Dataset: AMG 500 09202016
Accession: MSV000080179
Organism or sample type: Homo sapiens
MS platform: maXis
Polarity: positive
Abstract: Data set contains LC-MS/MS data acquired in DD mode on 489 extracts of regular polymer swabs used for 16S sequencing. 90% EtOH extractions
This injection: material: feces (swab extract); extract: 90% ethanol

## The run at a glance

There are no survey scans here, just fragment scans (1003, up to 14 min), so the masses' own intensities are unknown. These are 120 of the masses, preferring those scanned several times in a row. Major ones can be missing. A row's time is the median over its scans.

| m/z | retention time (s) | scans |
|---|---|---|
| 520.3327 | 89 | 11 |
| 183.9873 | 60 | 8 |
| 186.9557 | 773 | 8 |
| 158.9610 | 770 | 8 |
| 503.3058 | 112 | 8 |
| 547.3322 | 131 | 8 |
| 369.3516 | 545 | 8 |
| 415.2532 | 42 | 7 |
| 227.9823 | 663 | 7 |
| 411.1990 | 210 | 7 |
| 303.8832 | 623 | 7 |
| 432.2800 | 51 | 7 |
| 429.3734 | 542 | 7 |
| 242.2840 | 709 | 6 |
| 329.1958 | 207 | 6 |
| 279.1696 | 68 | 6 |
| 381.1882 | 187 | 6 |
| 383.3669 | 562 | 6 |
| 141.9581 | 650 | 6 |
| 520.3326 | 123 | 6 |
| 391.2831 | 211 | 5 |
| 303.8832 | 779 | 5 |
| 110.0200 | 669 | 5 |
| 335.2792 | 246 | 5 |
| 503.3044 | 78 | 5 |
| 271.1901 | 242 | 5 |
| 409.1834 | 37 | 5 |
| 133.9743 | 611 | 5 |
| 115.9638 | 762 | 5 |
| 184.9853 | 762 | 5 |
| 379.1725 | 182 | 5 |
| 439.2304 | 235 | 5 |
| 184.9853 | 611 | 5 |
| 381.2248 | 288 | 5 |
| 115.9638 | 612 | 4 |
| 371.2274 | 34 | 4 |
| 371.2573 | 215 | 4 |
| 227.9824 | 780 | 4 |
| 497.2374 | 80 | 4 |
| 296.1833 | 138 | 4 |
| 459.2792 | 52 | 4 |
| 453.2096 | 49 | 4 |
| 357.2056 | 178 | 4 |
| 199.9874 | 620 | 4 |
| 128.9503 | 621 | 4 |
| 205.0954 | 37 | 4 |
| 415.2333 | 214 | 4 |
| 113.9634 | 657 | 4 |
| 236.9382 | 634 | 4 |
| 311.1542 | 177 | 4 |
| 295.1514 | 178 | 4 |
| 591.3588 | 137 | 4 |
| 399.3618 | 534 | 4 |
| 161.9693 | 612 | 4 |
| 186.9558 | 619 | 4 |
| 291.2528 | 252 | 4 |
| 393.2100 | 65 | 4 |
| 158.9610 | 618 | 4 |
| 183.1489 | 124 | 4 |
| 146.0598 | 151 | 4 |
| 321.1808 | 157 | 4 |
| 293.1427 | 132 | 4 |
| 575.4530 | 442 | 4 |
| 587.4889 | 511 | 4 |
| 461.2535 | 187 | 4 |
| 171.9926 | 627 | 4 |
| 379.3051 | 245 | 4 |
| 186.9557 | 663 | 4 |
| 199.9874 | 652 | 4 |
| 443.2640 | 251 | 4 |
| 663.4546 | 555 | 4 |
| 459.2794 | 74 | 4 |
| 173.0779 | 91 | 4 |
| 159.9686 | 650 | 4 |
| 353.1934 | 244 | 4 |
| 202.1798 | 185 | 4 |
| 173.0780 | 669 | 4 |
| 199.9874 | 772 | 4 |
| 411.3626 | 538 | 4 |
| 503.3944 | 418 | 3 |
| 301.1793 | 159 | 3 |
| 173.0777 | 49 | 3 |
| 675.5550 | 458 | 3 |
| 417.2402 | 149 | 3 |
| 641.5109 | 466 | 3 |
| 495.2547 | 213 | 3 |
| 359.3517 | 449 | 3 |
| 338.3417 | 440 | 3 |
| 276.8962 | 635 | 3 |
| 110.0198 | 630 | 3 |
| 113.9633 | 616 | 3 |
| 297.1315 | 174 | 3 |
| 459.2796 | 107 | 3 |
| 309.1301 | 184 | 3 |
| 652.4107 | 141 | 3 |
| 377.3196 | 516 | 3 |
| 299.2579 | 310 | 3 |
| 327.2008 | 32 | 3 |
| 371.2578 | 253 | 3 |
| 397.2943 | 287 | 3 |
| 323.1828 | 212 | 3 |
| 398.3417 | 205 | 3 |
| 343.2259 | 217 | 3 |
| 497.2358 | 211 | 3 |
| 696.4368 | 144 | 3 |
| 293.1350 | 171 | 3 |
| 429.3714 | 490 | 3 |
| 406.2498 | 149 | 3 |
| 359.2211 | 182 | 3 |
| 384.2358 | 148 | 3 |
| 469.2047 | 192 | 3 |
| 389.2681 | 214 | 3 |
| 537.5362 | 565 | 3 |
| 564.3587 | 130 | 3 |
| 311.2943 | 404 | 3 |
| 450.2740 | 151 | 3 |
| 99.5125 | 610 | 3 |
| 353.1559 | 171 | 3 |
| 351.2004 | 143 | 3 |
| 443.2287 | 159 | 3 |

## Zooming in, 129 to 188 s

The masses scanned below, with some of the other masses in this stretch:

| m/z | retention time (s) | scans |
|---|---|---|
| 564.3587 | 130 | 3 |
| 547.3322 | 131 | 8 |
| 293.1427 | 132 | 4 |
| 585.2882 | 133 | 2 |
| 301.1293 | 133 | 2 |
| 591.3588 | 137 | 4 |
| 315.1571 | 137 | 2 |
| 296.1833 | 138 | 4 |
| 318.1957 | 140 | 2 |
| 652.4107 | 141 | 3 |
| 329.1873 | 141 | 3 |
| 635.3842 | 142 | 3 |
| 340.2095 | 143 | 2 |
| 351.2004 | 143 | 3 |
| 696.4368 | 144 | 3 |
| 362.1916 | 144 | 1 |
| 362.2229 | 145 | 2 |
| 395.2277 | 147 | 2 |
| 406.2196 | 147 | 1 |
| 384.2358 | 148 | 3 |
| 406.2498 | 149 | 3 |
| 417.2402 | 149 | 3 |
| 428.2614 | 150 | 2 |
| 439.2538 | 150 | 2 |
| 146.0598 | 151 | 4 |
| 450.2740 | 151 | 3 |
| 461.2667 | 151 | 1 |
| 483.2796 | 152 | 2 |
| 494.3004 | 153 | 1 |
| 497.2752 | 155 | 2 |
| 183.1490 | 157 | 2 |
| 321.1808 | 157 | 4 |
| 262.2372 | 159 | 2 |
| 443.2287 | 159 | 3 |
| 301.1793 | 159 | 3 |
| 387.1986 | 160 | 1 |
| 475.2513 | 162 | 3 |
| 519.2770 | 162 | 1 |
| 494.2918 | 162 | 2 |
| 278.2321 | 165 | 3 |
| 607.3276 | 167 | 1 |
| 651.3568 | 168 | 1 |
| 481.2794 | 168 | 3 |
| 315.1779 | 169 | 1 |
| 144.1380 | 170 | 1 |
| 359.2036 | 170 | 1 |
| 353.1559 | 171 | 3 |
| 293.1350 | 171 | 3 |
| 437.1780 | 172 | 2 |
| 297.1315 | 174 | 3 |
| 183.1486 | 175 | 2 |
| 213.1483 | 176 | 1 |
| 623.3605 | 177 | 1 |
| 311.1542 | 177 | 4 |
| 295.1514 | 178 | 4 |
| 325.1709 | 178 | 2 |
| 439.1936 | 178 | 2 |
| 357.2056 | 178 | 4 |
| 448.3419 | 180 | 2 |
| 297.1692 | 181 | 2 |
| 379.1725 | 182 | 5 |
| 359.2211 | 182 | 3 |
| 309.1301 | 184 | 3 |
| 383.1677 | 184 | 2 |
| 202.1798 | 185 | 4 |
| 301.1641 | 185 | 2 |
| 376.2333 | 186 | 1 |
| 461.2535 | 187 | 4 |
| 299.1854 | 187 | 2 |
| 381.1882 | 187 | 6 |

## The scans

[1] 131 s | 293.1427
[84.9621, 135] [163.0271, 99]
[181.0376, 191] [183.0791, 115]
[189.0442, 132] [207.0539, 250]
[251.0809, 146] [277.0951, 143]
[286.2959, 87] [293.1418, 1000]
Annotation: Formula: undetermined. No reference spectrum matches.

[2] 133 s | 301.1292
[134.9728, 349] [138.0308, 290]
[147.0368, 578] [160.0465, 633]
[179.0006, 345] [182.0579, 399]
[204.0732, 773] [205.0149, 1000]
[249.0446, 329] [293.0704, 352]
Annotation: Formula: undetermined. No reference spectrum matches.

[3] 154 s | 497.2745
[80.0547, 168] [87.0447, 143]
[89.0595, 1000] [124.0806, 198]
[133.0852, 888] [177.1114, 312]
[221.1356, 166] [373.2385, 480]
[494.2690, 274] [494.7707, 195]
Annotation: Best ion formula, uncertain: C26H41O9+. (p = 0.59).
Annotated peaks:
- m/z 373.2385 C23H33O4+
- m/z 177.1114 C8H17O4+
- m/z 133.0852 C6H13O3+
- m/z 89.0595 C4H9O2+
- m/z 87.0447 C4H7O2+

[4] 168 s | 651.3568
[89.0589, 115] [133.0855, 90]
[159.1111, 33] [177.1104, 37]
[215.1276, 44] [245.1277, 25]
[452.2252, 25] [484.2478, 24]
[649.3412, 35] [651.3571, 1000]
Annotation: C29H56NaO14+; most likely C29H56O14 as [M+Na]+. No structure assigned. Another ion of the same compound would help confirm this. (p = 0.80).
Annotated peaks:
- m/z 651.3571 C29H56NaO14+ (precursor)
- m/z 215.1276 C11H19O4+
- m/z 133.0855 C6H13O3+
- m/z 89.0589 C4H9O2+

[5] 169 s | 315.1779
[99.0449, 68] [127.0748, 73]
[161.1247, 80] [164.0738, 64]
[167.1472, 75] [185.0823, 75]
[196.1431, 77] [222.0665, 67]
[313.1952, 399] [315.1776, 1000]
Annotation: Small ions: 99.0449 C5H7O2+. Formula: undetermined. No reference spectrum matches.

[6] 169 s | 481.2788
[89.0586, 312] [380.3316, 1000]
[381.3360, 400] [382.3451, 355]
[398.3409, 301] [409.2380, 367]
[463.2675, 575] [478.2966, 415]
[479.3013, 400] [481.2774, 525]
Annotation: Best ion formula, uncertain: C26H41O8+. This scan alone may not settle the call. Much of the strong signal is not assigned to this ion.

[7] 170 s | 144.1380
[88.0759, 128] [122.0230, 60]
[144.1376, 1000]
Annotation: C8H18NO+; most likely C8H17NO as [M+H]+. No structure assigned. This scan alone may not settle the call. (p = 0.79).
Annotated peaks:
- m/z 144.1376 C8H18NO+ (precursor)
- m/z 88.0759 C4H10NO+
Candidates for C8H17NO [M+H]+, with the chance of each:
- 23% Octanamide, CCCCCCCC(N)=O
- 8% N-butylbutanamide, CCCCNC(=O)CCC
- 69% none of these

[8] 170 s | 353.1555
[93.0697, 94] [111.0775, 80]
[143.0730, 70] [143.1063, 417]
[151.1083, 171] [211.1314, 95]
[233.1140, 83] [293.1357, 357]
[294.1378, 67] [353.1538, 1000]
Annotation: Best ion formula, uncertain: C16H26NaO7+. This scan alone may not settle the call. (p = 0.80).
Annotated peaks:
- m/z 353.1538 C16H26NaO7+ (precursor)
- m/z 293.1357 C14H22NaO5+
- m/z 233.1140 C12H18NaO3+
- m/z 151.1083 C8H16NaO+
- m/z 143.1063 C8H15O2+
- m/z 111.0775 C5H12NaO+
- m/z 93.0697 C7H9+

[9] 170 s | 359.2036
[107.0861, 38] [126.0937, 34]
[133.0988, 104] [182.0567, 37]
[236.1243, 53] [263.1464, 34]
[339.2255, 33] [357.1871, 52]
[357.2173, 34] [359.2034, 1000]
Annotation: Best ion formula, uncertain: C22H31O2S+. This scan alone may not settle the call.

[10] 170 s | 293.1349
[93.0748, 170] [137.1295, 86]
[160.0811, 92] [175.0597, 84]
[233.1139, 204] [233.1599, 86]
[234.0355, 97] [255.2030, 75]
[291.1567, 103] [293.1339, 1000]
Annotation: Best ion formula, uncertain: C14H22NaO5+. This scan alone may not settle the call.

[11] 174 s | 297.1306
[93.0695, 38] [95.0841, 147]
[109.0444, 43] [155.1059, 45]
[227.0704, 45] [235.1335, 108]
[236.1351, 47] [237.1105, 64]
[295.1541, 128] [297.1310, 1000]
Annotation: Best ion formula, uncertain: C13H22NaO6+.

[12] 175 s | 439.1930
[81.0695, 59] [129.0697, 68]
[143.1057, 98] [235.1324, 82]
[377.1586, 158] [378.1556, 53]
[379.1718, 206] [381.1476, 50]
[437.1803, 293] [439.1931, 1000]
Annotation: Best ion formula, uncertain: C20H32NaO9+.

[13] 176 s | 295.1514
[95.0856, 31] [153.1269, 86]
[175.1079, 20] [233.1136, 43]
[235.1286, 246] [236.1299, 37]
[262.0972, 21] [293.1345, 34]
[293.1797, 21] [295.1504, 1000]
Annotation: C14H24NaO5+; most likely C14H24O5 as [M+Na]+. No structure assigned. (p = 0.88).
Annotated peaks:
- m/z 295.1504 C14H24NaO5+ (precursor)
- m/z 235.1286 C12H20NaO3+
- m/z 233.1136 C12H18NaO3+
- m/z 175.1079 C10H16NaO+
- m/z 153.1269 C10H17O+
- m/z 95.0856 C7H11+
Candidates for C14H24O5 [M+Na]+, with the chance of each:
- 31% CC(=O)OC1CC(C(C)(C)O)C(OC(C)=O)CC1C
- 5% CC(=O)OCC(C)C1OCC(OC(C)=O)C(C)C1C
- 5% CCC1(C(C)C)OC(OC(C)=O)C(OC(C)=O)C1C
- 4% [(3R,4S)-2-acetyloxy-4,5,5-triethyloxolan-3-yl] acetate, CCC1C(OC(C)=O)C(OC(C)=O)OC1(CC)CC
- 55% none of these

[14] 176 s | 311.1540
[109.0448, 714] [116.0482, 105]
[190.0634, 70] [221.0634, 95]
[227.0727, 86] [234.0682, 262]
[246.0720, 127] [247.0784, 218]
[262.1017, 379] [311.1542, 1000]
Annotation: Likely N-desmethyl-citalopram, CNCCCC1(c2ccc(F)cc2)OCc2cc(C#N)ccc21 (C19H19FN2O, [M+H]+). (p = 0.89). Likely class: Benzene and substituted derivatives.
Annotated peaks:
- m/z 311.1542 C19H20FN2O+ (precursor)
- m/z 262.1017 C18H13FN+
- m/z 247.0784 C17H10FN+•
- m/z 227.0727 C14H10FNO+•
- m/z 221.0634 C15H8FN+•
- m/z 109.0448 C7H6F+ fluorobenzyl
Candidates for C19H19FN2O [M+H]+, with the chance of each:
- 89% N-desmethyl-citalopram, CNCCCC1(c2ccc(F)cc2)OCc2cc(C#N)ccc21
- 11% none of these

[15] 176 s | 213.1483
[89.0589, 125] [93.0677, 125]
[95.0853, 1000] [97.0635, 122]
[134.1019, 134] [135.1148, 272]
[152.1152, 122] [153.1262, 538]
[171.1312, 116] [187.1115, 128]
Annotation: Composition C12H21O3+; not identified further. (p = 0.93).
Annotated peaks:
- m/z 153.1262 C10H17O+
- m/z 95.0853 C7H11+
Candidates for C12H20O3 [M+H]+, with the chance of each:
- 5% [(1S,3R)-3-acetyl-3,4,4-trimethylcyclopentyl] acetate, CC(=O)OC1CC(C)(C)C(C)(C(C)=O)C1
- 4% CC(=O)OC1CC2(C(C)C)CCC1(C)O2
- 4% Vulgarole, CC(=O)OC1C(O)C2CCC1(C)C2(C)C
- 3% CC(=O)OC1CC2(C)CCC1C(C)(C)O2
- 84% none of these

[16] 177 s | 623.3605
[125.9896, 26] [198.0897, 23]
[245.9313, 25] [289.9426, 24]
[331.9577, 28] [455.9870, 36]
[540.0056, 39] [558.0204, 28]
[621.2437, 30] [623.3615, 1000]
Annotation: Best ion formula, uncertain: C30H55O13+. This scan alone may not settle the call.

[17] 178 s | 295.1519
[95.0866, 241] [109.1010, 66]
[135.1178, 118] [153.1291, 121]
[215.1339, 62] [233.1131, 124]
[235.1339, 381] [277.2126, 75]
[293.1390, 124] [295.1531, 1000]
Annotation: Small ions: 109.1010 C8H13+. Formula: undetermined. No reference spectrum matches.

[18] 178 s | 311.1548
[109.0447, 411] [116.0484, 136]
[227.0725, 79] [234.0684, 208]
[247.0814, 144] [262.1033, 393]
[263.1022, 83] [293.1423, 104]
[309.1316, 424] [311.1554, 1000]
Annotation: Composition C19H20FN2O+; not identified further.

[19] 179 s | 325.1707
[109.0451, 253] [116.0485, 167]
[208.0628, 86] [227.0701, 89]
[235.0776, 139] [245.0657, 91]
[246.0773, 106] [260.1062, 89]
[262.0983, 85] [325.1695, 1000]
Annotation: Tentatively Citalopram, CN(C)CCCC1(c2ccc(F)cc2)OCc2cc(C#N)ccc21 (C20H21FN2O, [M+H]+).

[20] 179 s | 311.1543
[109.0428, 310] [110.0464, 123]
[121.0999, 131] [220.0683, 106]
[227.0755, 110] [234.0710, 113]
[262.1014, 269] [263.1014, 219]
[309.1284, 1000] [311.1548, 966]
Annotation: Best ion formula, uncertain: C19H20FN2O+.

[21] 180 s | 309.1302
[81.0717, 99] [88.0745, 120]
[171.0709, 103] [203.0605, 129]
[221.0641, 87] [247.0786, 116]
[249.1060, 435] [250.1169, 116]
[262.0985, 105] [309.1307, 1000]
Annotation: Best ion formula, uncertain: C14H22NaO6+. This scan alone may not settle the call.

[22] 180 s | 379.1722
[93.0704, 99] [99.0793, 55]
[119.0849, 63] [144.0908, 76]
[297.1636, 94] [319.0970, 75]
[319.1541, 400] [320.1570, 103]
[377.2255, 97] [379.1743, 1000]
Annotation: Best ion formula, uncertain: C18H28NaO7+. (p = 0.61).
Annotated peaks:
- m/z 379.1743 C18H28NaO7+ (precursor)
- m/z 319.1541 C18H23O5+
- m/z 119.0849 C9H11+
- m/z 99.0793 C6H11O+
- m/z 93.0704 C7H9+

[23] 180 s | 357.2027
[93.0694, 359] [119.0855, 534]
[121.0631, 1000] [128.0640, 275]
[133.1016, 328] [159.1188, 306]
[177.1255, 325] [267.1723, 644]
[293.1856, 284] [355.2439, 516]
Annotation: Best ion formula, uncertain: C20H30NaO4+. This scan alone may not settle the call. (p = 0.69).
Annotated peaks:
- m/z 293.1856 C19H26NaO+
- m/z 177.1255 C10H18NaO+
- m/z 133.1016 C10H13+
- m/z 121.0631 C6H10NaO+
- m/z 119.0855 C9H11+
- m/z 93.0694 C7H9+

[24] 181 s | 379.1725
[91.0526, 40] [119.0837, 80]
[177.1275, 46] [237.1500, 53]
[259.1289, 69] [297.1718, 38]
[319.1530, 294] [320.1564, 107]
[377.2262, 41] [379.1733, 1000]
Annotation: Best ion formula, uncertain: C18H28NaO7+. This scan alone may not settle the call. (p = 0.81).
Annotated peaks:
- m/z 379.1733 C18H28NaO7+ (precursor)
- m/z 259.1289 C14H20NaO3+
- m/z 177.1275 C12H17O+

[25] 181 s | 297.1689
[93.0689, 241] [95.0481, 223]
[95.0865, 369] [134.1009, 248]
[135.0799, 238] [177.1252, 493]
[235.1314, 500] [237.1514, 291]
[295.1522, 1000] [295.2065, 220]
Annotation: Composition C16H25O5+; not identified further.

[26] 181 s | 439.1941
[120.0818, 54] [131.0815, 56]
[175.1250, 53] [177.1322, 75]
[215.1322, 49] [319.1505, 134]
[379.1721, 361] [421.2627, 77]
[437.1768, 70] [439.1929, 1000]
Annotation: Losses from the precursor: C2H4O2 to 379.1721. Formula: undetermined. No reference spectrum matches.

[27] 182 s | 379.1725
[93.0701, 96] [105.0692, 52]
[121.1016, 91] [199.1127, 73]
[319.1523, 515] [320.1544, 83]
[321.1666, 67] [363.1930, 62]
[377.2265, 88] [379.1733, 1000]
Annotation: Best ion formula, uncertain: C18H28NaO7+. (p = 0.83).
Annotated peaks:
- m/z 379.1733 C18H28NaO7+ (precursor)
- m/z 321.1666 C16H26NaO5+
- m/z 319.1523 C16H24NaO5+
- m/z 199.1127 C14H15O+
- m/z 121.1016 C9H13+
- m/z 105.0692 C8H9+
- m/z 93.0701 C7H9+

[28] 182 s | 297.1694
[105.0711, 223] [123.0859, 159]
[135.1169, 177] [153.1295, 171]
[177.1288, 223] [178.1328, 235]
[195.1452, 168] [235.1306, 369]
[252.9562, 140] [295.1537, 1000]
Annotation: Best ion formula, uncertain: C16H25O5+. This scan alone may not settle the call.

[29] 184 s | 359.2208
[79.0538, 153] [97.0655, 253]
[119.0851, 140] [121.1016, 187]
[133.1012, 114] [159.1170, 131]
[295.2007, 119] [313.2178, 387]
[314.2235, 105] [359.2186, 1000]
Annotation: Composition C22H31O4+; not identified further. This scan alone may not settle the call. (p = 0.92).
Annotated peaks:
- m/z 359.2186 C22H31O4+ (precursor)
- m/z 313.2178 C21H29O2+
- m/z 159.1170 C12H15+
- m/z 133.1012 C10H13+
- m/z 121.1016 C9H13+
- m/z 119.0851 C9H11+
- m/z 97.0655 C6H9O+
- m/z 79.0538 C6H7+
Candidates for C22H30O4 [M+H]+, with the chance of each:
- 13% Canrenoic acid, CC12CCC(=O)C=C1C=CC1C2CCC2(C)C1CCC2(O)CCC(=O)O
- 87% none of these

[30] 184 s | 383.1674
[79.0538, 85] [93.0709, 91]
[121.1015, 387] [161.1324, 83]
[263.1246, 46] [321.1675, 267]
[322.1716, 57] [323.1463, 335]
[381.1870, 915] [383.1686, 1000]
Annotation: C17H28NaO8+; most likely C17H28O8 as [M+Na]+. No structure assigned. (p = 0.97). Likely class: Carboxylic acids and derivatives.
Annotated peaks:
- m/z 383.1686 C17H28NaO8+ (precursor)
- m/z 323.1463 C15H24NaO6+
- m/z 321.1675 C16H26NaO5+
- m/z 263.1246 C13H20NaO4+
- m/z 161.1324 C12H17+
- m/z 121.1015 C9H13+
- m/z 79.0538 C6H7+
Candidates for C17H28O8 [M+Na]+, with the chance of each:
- 25% 4,6,8-triacetyloxynonan-2-yl acetate, CC(=O)OC(C)CC(CC(CC(C)OC(C)=O)OC(C)=O)OC(C)=O
- 23% [5-acetyloxy-3,3-bis(2-acetyloxyethyl)pentyl] acetate, CC(=O)OCCC(CCOC(C)=O)(CCOC(C)=O)CCOC(C)=O
- 8% [(2R,3R,4R,5S)-3,4,5-triacetyloxynonan-2-yl] acetate, CCCCC(OC(C)=O)C(OC(C)=O)C(OC(C)=O)C(C)OC(C)=O
- 44% none of these

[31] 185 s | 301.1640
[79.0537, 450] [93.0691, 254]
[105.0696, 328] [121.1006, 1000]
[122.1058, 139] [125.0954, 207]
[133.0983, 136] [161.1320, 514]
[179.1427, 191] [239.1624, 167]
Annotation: C15H25O6+; most likely C15H24O6 as [M+H]+. No structure assigned. (p = 0.85).
Annotated peaks:
- m/z 239.1624 C14H23O3+
- m/z 179.1427 C12H19O+
- m/z 161.1320 C12H17+
- m/z 125.0954 C8H13O+
- m/z 121.1006 C9H13+
- m/z 105.0696 C8H9+
- m/z 93.0691 C7H9+
- m/z 79.0537 C6H7+

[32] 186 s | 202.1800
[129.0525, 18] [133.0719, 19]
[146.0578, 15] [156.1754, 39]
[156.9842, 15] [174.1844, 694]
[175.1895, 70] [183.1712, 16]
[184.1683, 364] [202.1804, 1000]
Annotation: C11H24NO2+; most likely C11H23NO2 as [M+H]+. No structure assigned. This scan alone may not settle the call. (p = 0.82).
Annotated peaks:
- m/z 202.1804 C11H24NO2+ (precursor)
- m/z 184.1683 C11H22NO+
- m/z 174.1844 C10H24NO+
- m/z 156.1754 C10H22N+

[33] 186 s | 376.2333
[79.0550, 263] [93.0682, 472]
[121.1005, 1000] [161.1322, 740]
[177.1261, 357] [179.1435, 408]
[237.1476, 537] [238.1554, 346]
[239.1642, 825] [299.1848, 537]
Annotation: C18H34NO7+; most likely C18H30O7 as [M+NH4]+. No structure assigned. (p = 0.93).
Annotated peaks:
- m/z 299.1848 C16H27O5+
- m/z 239.1642 C14H23O3+
- m/z 238.1554 C14H22O3+•
- m/z 179.1435 C12H19O+
- m/z 177.1261 C12H17O+
- m/z 161.1322 C12H17+
- m/z 121.1005 C9H13+
- m/z 79.0550 C6H7+

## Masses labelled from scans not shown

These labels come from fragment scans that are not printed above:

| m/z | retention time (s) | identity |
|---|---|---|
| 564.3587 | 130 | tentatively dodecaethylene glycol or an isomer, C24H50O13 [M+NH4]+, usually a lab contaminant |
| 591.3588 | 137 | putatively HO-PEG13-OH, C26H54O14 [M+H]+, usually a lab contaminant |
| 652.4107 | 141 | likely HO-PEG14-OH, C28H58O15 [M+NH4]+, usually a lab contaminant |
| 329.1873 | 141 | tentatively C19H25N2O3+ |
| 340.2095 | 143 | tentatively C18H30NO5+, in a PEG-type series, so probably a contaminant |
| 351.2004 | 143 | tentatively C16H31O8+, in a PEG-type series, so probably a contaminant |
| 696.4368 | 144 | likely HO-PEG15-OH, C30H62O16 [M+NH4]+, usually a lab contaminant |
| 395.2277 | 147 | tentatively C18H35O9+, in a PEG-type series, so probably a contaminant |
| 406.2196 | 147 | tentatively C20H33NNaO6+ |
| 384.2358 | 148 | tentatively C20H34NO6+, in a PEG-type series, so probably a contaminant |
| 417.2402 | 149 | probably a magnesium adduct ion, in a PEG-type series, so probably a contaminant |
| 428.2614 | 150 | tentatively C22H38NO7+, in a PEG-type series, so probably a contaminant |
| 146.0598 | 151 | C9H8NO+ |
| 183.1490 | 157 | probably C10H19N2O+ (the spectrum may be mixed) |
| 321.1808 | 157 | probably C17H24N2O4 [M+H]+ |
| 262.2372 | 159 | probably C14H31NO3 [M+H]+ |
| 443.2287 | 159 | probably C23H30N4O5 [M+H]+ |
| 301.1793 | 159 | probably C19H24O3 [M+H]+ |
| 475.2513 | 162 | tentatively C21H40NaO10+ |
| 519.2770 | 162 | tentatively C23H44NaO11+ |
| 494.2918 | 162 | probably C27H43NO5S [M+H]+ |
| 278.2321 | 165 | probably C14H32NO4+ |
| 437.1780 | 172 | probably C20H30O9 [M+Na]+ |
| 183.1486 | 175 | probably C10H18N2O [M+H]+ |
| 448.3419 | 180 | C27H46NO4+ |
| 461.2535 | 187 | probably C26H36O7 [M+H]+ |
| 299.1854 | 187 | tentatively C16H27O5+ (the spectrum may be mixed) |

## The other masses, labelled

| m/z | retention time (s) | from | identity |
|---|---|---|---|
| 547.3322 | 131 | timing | probably [M+H]+ of the molecule that gives 564.3587 (tentatively dodecaethylene glycol or an isomer), usually a lab contaminant |
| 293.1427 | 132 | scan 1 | unknown |
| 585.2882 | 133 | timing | probably [M+K]+ of the molecule that gives 564.3587 (tentatively dodecaethylene glycol or an isomer), usually a lab contaminant |
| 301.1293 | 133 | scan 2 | unknown |
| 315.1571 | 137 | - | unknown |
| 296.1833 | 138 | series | likely an ethoxylated polymer, one of a series with steps of C2H4O |
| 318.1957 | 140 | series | likely an ethoxylated polymer, one of a series with steps of C2H4O |
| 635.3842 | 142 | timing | probably [M+H]+ of the molecule that gives 652.4107 (likely HO-PEG14-OH), usually a lab contaminant |
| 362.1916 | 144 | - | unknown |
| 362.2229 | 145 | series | likely an ethoxylated polymer, one of a series with steps of C2H4O |
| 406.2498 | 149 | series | likely an ethoxylated polymer, one of a series with steps of C2H4O |
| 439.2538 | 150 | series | likely an ethoxylated polymer, one of a series with steps of C2H4O |
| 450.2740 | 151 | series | likely an ethoxylated polymer, one of a series with steps of C2H4O |
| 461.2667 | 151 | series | likely an ethoxylated polymer, one of a series with steps of C2H4O |
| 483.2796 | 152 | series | likely an ethoxylated polymer, one of a series with steps of C2H4O |
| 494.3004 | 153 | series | likely an ethoxylated polymer, one of a series with steps of C2H4O |
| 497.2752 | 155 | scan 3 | tentatively C26H41O9+ |
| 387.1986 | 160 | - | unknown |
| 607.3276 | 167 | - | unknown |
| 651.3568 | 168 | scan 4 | probably C29H56O14 [M+Na]+ |
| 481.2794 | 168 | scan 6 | tentatively C26H41O8+ (the spectrum may be mixed) |
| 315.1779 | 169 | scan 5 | unknown |
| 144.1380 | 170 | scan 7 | probably C8H17NO [M+H]+ |
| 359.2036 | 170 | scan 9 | tentatively C22H31O2S+ |
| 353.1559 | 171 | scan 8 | tentatively C16H26NaO7+ |
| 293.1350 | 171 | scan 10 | tentatively C14H22NaO5+ |
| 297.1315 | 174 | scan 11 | tentatively C13H22NaO6+ |
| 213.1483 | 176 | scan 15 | C12H21O3+ |
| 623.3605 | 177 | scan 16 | tentatively C30H55O13+ |
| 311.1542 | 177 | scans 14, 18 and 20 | likely N-desmethyl-citalopram, C19H19FN2O [M+H]+ |
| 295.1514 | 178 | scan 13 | probably C14H24O5 [M+Na]+ |
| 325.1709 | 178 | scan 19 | tentatively Citalopram, C20H21FN2O [M+H]+ |
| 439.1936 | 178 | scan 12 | tentatively C20H32NaO9+ |
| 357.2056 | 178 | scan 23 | tentatively C20H30NaO4+ |
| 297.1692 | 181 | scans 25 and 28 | probably C16H25O5+ |
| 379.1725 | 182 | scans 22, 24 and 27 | tentatively C18H28NaO7+ |
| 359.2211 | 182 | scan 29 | probably C22H31O4+ |
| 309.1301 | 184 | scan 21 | tentatively C14H22NaO6+ |
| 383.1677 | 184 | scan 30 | probably C17H28O8 [M+Na]+ |
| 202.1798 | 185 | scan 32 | probably C11H23NO2 [M+H]+ |
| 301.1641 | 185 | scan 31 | probably C15H24O6 [M+H]+ |
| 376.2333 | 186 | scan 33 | probably C18H30O7 [M+NH4]+ |
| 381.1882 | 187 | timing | probably [M+Na]+ of the molecule that gives 376.2333 (C18H30O7) |

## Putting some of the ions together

- At 130 s, 3 masses probably come from one molecule, tentatively dodecaethylene glycol or an isomer (C24H50O13), usually a lab contaminant: 564.3587 [M+NH4]+, 547.3322 [M+H]+ and 585.2882 [M+K]+.
- At 141 s, 2 masses probably come from one molecule, likely HO-PEG14-OH (C28H58O15), usually a lab contaminant: 652.4107 [M+NH4]+ and 635.3842 [M+H]+.
- At 186 s, 2 masses probably come from one molecule, C18H30O7: 376.2333 [M+NH4]+ and 381.1882 [M+Na]+.